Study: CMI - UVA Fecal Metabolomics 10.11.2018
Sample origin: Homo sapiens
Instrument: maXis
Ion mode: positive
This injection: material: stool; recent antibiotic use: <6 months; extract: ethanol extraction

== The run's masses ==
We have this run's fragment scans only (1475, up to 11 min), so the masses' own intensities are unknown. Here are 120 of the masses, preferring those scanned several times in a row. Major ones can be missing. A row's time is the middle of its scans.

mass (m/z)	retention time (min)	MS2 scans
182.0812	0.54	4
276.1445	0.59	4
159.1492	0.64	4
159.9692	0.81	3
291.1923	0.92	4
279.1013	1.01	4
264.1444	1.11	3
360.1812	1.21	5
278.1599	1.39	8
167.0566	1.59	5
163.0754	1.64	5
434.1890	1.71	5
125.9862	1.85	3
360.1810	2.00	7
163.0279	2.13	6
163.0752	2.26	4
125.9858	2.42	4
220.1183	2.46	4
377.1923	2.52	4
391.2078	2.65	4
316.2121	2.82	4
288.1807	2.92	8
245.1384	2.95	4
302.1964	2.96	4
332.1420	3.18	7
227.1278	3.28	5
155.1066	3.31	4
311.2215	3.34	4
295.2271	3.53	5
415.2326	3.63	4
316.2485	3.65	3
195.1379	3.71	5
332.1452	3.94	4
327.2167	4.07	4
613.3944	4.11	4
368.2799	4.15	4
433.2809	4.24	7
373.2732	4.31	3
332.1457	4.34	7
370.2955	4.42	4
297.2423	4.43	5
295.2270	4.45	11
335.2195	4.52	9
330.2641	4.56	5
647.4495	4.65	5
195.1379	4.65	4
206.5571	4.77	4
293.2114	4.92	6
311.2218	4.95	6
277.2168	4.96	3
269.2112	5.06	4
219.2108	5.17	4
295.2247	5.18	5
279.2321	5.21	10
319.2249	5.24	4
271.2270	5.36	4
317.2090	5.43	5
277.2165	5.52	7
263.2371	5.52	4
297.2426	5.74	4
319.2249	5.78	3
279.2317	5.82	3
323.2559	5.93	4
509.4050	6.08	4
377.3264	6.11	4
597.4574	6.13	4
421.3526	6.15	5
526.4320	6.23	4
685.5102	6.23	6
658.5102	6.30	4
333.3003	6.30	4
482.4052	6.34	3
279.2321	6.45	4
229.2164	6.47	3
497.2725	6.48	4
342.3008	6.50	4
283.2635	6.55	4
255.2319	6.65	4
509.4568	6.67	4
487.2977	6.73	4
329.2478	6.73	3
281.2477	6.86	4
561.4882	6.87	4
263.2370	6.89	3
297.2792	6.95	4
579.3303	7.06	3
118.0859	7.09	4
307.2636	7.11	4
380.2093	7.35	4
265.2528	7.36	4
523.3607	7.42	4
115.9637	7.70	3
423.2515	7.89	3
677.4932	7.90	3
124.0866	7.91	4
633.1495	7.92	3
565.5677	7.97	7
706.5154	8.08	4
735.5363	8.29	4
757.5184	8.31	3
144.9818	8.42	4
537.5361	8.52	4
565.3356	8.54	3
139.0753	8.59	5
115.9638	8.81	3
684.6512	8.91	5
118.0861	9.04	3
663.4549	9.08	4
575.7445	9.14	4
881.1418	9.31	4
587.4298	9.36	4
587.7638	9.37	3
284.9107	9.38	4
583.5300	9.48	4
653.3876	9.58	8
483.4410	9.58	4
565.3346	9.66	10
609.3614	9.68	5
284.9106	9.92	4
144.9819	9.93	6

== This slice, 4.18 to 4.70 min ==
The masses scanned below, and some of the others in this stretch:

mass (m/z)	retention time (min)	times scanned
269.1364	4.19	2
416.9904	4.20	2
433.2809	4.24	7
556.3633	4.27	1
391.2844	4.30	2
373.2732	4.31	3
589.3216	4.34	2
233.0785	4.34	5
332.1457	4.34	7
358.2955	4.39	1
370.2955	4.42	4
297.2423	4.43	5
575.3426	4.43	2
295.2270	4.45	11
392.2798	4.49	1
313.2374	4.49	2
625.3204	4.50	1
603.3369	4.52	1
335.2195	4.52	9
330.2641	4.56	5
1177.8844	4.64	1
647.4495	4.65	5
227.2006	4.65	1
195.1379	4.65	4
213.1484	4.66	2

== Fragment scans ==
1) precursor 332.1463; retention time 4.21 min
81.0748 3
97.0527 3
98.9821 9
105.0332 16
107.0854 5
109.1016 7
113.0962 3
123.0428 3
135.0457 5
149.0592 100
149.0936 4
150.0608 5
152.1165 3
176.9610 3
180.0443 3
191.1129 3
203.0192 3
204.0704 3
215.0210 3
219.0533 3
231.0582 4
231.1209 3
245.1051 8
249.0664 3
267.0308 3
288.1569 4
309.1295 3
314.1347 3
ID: Formula candidates: C14H26N3O2S2+ 0.13.

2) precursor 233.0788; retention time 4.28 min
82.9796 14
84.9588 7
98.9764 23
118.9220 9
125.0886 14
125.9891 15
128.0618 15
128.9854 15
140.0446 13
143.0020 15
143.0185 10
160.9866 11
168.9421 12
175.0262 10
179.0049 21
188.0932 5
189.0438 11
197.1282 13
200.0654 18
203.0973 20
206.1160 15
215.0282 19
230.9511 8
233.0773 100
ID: Tentative composition C11H14NaO4+. A better scan would help confirm this. Much of the strong signal is not assigned to this ion.

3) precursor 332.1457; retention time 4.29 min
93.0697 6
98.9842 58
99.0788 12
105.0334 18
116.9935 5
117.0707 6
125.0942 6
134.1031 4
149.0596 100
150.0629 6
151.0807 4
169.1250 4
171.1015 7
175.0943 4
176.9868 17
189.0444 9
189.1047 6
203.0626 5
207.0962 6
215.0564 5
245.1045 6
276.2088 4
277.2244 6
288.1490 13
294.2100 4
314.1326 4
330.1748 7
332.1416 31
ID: Tentative composition C19H20F2NO2+.
Peak formulas, by exact mass:
- 332.1416: C19H20F2NO2+ (precursor)
- 149.0596: C9H9O2+
- 117.0707: C6H10FO+
- 93.0697: C7H9+

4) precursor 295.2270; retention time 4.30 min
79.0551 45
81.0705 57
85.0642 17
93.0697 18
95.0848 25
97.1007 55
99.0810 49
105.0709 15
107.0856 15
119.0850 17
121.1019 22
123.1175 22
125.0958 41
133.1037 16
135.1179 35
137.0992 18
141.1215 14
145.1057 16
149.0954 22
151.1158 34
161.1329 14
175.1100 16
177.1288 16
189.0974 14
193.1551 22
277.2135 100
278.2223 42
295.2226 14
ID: Composition C18H31O3+; not identified further.

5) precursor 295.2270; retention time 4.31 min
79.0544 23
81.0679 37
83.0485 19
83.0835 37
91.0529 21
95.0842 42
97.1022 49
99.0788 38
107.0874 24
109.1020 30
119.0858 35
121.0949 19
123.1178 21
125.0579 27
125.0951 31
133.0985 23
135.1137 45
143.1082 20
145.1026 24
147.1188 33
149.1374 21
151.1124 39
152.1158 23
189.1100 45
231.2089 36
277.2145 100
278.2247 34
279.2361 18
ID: Composition C18H31O3+; not identified further.

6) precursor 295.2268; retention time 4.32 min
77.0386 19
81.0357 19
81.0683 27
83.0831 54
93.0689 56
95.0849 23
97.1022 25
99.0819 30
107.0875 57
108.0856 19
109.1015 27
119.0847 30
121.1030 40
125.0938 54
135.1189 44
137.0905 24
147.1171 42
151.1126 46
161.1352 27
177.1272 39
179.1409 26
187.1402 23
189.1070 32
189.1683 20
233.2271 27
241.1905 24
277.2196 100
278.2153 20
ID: Small ions: 95.0849 C7H11+, 77.0386 C6H5+.

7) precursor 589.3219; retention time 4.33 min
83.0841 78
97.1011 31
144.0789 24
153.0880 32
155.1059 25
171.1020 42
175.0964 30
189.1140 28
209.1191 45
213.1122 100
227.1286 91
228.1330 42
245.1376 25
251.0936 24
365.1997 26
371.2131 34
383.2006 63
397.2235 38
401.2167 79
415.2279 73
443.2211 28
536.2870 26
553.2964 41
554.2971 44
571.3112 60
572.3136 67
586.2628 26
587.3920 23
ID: Composition C29H49O12+; not identified further. A better scan would help confirm this.

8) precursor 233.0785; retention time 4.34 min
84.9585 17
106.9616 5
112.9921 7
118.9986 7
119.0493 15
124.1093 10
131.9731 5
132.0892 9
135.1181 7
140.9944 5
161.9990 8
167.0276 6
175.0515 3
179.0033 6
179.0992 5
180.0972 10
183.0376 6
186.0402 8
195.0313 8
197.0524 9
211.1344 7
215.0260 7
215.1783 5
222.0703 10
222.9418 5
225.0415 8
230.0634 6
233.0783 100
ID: Tentative composition C11H14NaO4+. A better scan would help confirm this.

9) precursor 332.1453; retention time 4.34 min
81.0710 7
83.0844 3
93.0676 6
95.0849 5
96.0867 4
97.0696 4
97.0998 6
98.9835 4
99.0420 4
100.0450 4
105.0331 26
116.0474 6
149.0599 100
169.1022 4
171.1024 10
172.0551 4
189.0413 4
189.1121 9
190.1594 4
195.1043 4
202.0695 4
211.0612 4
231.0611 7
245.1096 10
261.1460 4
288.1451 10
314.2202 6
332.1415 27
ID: Tentative composition C19H20F2NO2+.
Peak formulas, by exact mass:
- 332.1415: C19H20F2NO2+ (precursor)
- 231.0611: C14H9F2O+
- 149.0599: C9H9O2+
- 105.0331: C7H5O+
- 95.0849: C7H11+

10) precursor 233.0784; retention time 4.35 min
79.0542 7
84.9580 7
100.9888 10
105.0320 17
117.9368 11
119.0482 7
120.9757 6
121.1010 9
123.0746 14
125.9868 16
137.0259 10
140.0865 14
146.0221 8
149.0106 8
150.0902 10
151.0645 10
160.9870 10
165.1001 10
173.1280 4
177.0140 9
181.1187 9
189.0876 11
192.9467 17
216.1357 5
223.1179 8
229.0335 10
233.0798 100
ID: Losses from the precursor: CO2 to 189.0876. Small ions: 121.1010 C9H13+, 79.0542 C6H7+.

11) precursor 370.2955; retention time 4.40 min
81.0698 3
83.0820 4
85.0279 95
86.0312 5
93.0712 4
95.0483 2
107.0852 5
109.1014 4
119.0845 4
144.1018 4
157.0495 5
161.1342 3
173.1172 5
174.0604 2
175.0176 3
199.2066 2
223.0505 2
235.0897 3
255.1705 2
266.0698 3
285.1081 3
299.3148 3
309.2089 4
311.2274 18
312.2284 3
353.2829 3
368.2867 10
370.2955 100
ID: Composition C21H40NO4+; not identified further.
Peak formulas, by exact mass:
- 370.2955: C21H40NO4+ (precursor)
- 173.1172: C9H17O3+
- 157.0495: C7H9O4+
- 119.0845: C9H11+
- 109.1014: C8H13+
- 107.0852: C8H11+
- 85.0279: C4H5O2+

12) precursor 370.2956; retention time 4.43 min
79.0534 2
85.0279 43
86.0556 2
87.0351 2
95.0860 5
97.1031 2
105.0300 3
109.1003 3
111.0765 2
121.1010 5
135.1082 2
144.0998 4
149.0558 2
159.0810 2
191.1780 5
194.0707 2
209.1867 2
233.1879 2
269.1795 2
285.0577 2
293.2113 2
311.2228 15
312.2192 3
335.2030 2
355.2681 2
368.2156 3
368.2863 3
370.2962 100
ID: Composition C21H40NO4+; not identified further.
Peak formulas, by exact mass:
- 370.2962: C21H40NO4+ (precursor)
- 293.2113: C18H29O3+
- 191.1780: C14H23+
- 159.0810: C11H11O+
- 121.1010: C9H13+
- 109.1003: C8H13+
- 95.0860: C7H11+
- 85.0279: C4H5O2+

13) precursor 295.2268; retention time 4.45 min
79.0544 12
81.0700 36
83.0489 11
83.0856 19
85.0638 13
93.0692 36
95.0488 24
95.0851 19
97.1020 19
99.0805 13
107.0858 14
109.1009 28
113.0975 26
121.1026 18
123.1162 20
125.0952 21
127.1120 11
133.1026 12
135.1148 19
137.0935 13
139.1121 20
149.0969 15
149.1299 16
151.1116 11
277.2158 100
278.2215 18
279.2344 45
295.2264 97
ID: Composition C18H31O3+; not identified further.
Peak formulas, by exact mass:
- 295.2264: C18H31O3+ (precursor)
- 277.2158: C18H29O2+
- 151.1116: C10H15O+
- 139.1121: C9H15O+
- 127.1120: C8H15O+
- 125.0952: C8H13O+
- 123.1162: C9H15+
- 109.1009: C8H13+
- 107.0858: C8H11+
- 99.0805: C6H11O+
- 95.0851: C7H11+
- 95.0488: C6H7O+
- 93.0692: C7H9+
- 85.0638: C5H9O+
- 83.0856: C6H11+
- 83.0489: C5H7O+
- 81.0700: C6H9+
- 79.0544: C6H7+

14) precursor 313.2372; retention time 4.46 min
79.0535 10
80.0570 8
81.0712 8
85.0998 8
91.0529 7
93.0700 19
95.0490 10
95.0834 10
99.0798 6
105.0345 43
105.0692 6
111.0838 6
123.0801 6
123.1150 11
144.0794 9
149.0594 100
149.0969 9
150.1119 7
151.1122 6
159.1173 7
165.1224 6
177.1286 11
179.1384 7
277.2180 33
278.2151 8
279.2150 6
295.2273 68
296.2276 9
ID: Ion C18H33O4+, likely [M+H]+ of C18H32O4; structure open.

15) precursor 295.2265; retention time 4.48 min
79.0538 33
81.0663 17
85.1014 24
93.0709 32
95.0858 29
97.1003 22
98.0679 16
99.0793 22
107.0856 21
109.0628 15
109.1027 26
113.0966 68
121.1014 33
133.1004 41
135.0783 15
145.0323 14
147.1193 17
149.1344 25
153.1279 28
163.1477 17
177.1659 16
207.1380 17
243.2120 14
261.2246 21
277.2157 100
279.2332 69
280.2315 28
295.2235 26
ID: Elutes with scan 14, and together they fit one molecule, C18H32O4, as [M+H]+ there and [M+H-H2O]+ here. So this ion is probably C18H31O3+.
Peak formulas, by exact mass:
- 277.2157: C18H29O2+
- 207.1380: C13H19O2+
- 163.1477: C12H19+
- 153.1279: C10H17O+
- 133.1004: C10H13+
- 121.1014: C9H13+
- 113.0966: C7H13O+
- 107.0856: C8H11+
- 99.0793: C6H11O+
- 97.1003: C7H13+
- 95.0858: C7H11+
- 85.1014: C6H13+
- 79.0538: C6H7+

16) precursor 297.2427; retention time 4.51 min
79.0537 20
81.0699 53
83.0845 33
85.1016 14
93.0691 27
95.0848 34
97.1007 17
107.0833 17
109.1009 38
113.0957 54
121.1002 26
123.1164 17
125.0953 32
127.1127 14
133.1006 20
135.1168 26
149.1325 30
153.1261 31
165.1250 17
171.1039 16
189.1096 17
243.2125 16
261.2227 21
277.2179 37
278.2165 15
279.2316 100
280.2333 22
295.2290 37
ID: Composition C18H33O3+; not identified further.
Peak formulas, by exact mass:
- 279.2316: C18H31O2+
- 153.1261: C10H17O+
- 149.1325: C11H17+
- 135.1168: C10H15+
- 133.1006: C10H13+
- 125.0953: C8H13O+
- 123.1164: C9H15+
- 121.1002: C9H13+
- 113.0957: C7H13O+
- 109.1009: C8H13+
- 97.1007: C7H13+
- 95.0848: C7H11+
- 93.0691: C7H9+
- 85.1016: C6H13+
- 83.0845: C6H11+
- 81.0699: C6H9+
- 79.0537: C6H7+

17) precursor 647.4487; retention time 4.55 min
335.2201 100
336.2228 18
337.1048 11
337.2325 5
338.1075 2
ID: Composition C36H64NaO8+; not identified further.
Peak formulas, by exact mass:
- 335.2201: C20H31O4+

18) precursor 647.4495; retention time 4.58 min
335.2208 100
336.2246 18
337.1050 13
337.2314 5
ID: Composition C36H64NaO8+; not identified further.
Peak formulas, by exact mass:
- 335.2208: C20H31O4+

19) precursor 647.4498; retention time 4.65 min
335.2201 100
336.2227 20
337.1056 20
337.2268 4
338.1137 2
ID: Composition C36H64NaO8+; not identified further.
Peak formulas, by exact mass:
- 335.2201: C20H31O4+

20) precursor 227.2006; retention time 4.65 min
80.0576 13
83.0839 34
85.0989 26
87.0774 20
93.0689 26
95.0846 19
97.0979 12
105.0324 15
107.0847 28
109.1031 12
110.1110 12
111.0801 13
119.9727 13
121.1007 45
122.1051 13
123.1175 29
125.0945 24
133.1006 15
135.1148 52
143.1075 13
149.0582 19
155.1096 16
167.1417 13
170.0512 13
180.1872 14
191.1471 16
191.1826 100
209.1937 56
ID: Ion C14H27O2+, likely [M+H]+ of C14H26O2; structure open.

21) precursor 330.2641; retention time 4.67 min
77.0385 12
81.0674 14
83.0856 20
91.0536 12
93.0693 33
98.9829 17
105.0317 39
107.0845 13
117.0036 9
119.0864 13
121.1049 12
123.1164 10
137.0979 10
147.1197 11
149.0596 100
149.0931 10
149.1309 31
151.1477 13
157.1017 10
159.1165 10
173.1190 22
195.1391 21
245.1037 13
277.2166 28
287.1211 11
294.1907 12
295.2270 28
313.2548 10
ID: This mass peaks at the same time as that of scan 14, and the two masses fit one molecule, C18H32O4, as [M+H]+ there and [M+NH4]+ here. So this ion is probably C18H36NO4+.
Peak formulas, by exact mass:
- 295.2270: C18H31O3+
- 173.1190: C12H15N+•
- 159.1165: C12H15+
- 157.1017: C12H13+
- 151.1477: C11H19+
- 149.0596: C9H9O2+
- 123.1164: C9H15+
- 107.0845: C8H11+
- 93.0693: C7H9+
- 91.0536: C7H7+
- 83.0856: C6H11+
- 77.0385: C6H5+

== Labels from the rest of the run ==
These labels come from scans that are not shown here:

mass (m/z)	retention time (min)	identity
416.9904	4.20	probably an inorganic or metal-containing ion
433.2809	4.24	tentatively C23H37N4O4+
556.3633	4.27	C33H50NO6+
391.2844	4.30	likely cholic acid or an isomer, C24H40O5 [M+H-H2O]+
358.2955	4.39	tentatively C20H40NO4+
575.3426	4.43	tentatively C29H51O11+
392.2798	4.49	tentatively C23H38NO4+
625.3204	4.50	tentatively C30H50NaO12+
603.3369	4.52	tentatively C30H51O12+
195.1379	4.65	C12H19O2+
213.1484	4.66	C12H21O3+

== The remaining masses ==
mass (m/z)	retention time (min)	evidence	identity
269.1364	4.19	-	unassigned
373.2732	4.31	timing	probably [M+H-2H2O]+ of the molecule that gives 391.2844 (likely cholic acid or an isomer)
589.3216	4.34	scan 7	probably C29H49O12+
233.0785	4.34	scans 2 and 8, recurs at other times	tentatively C11H14NaO4+ (the spectrum may be mixed) (perhaps background, or a peak's tail)
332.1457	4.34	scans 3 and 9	tentatively C19H20F2NO2+
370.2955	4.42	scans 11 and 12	C21H40NO4+
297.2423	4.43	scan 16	C18H33O3+
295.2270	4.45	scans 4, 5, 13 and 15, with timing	probably [M+H-H2O]+ of the molecule that gives 313.2374 (C18H32O4)
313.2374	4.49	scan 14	probably C18H32O4 [M+H]+
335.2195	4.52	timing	probably [M+Na]+ of the molecule that gives 313.2374 (C18H32O4)
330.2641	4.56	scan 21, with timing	probably [M+NH4]+ of the molecule that gives 313.2374 (C18H32O4)
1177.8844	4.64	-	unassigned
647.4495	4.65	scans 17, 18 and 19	C36H64NaO8+
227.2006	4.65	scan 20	probably C14H26O2 [M+H]+

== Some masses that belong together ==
- At 4.30 min, 2 masses probably come from one molecule, likely cholic acid or an isomer (C24H40O5): 391.2844 [M+H-H2O]+ and 373.2732 [M+H-2H2O]+.
- At 4.49 min, 4 masses probably come from one molecule, C18H32O4: 313.2374 [M+H]+, 335.2195 [M+Na]+, 330.2641 [M+NH4]+ and 295.2270 [M+H-H2O]+.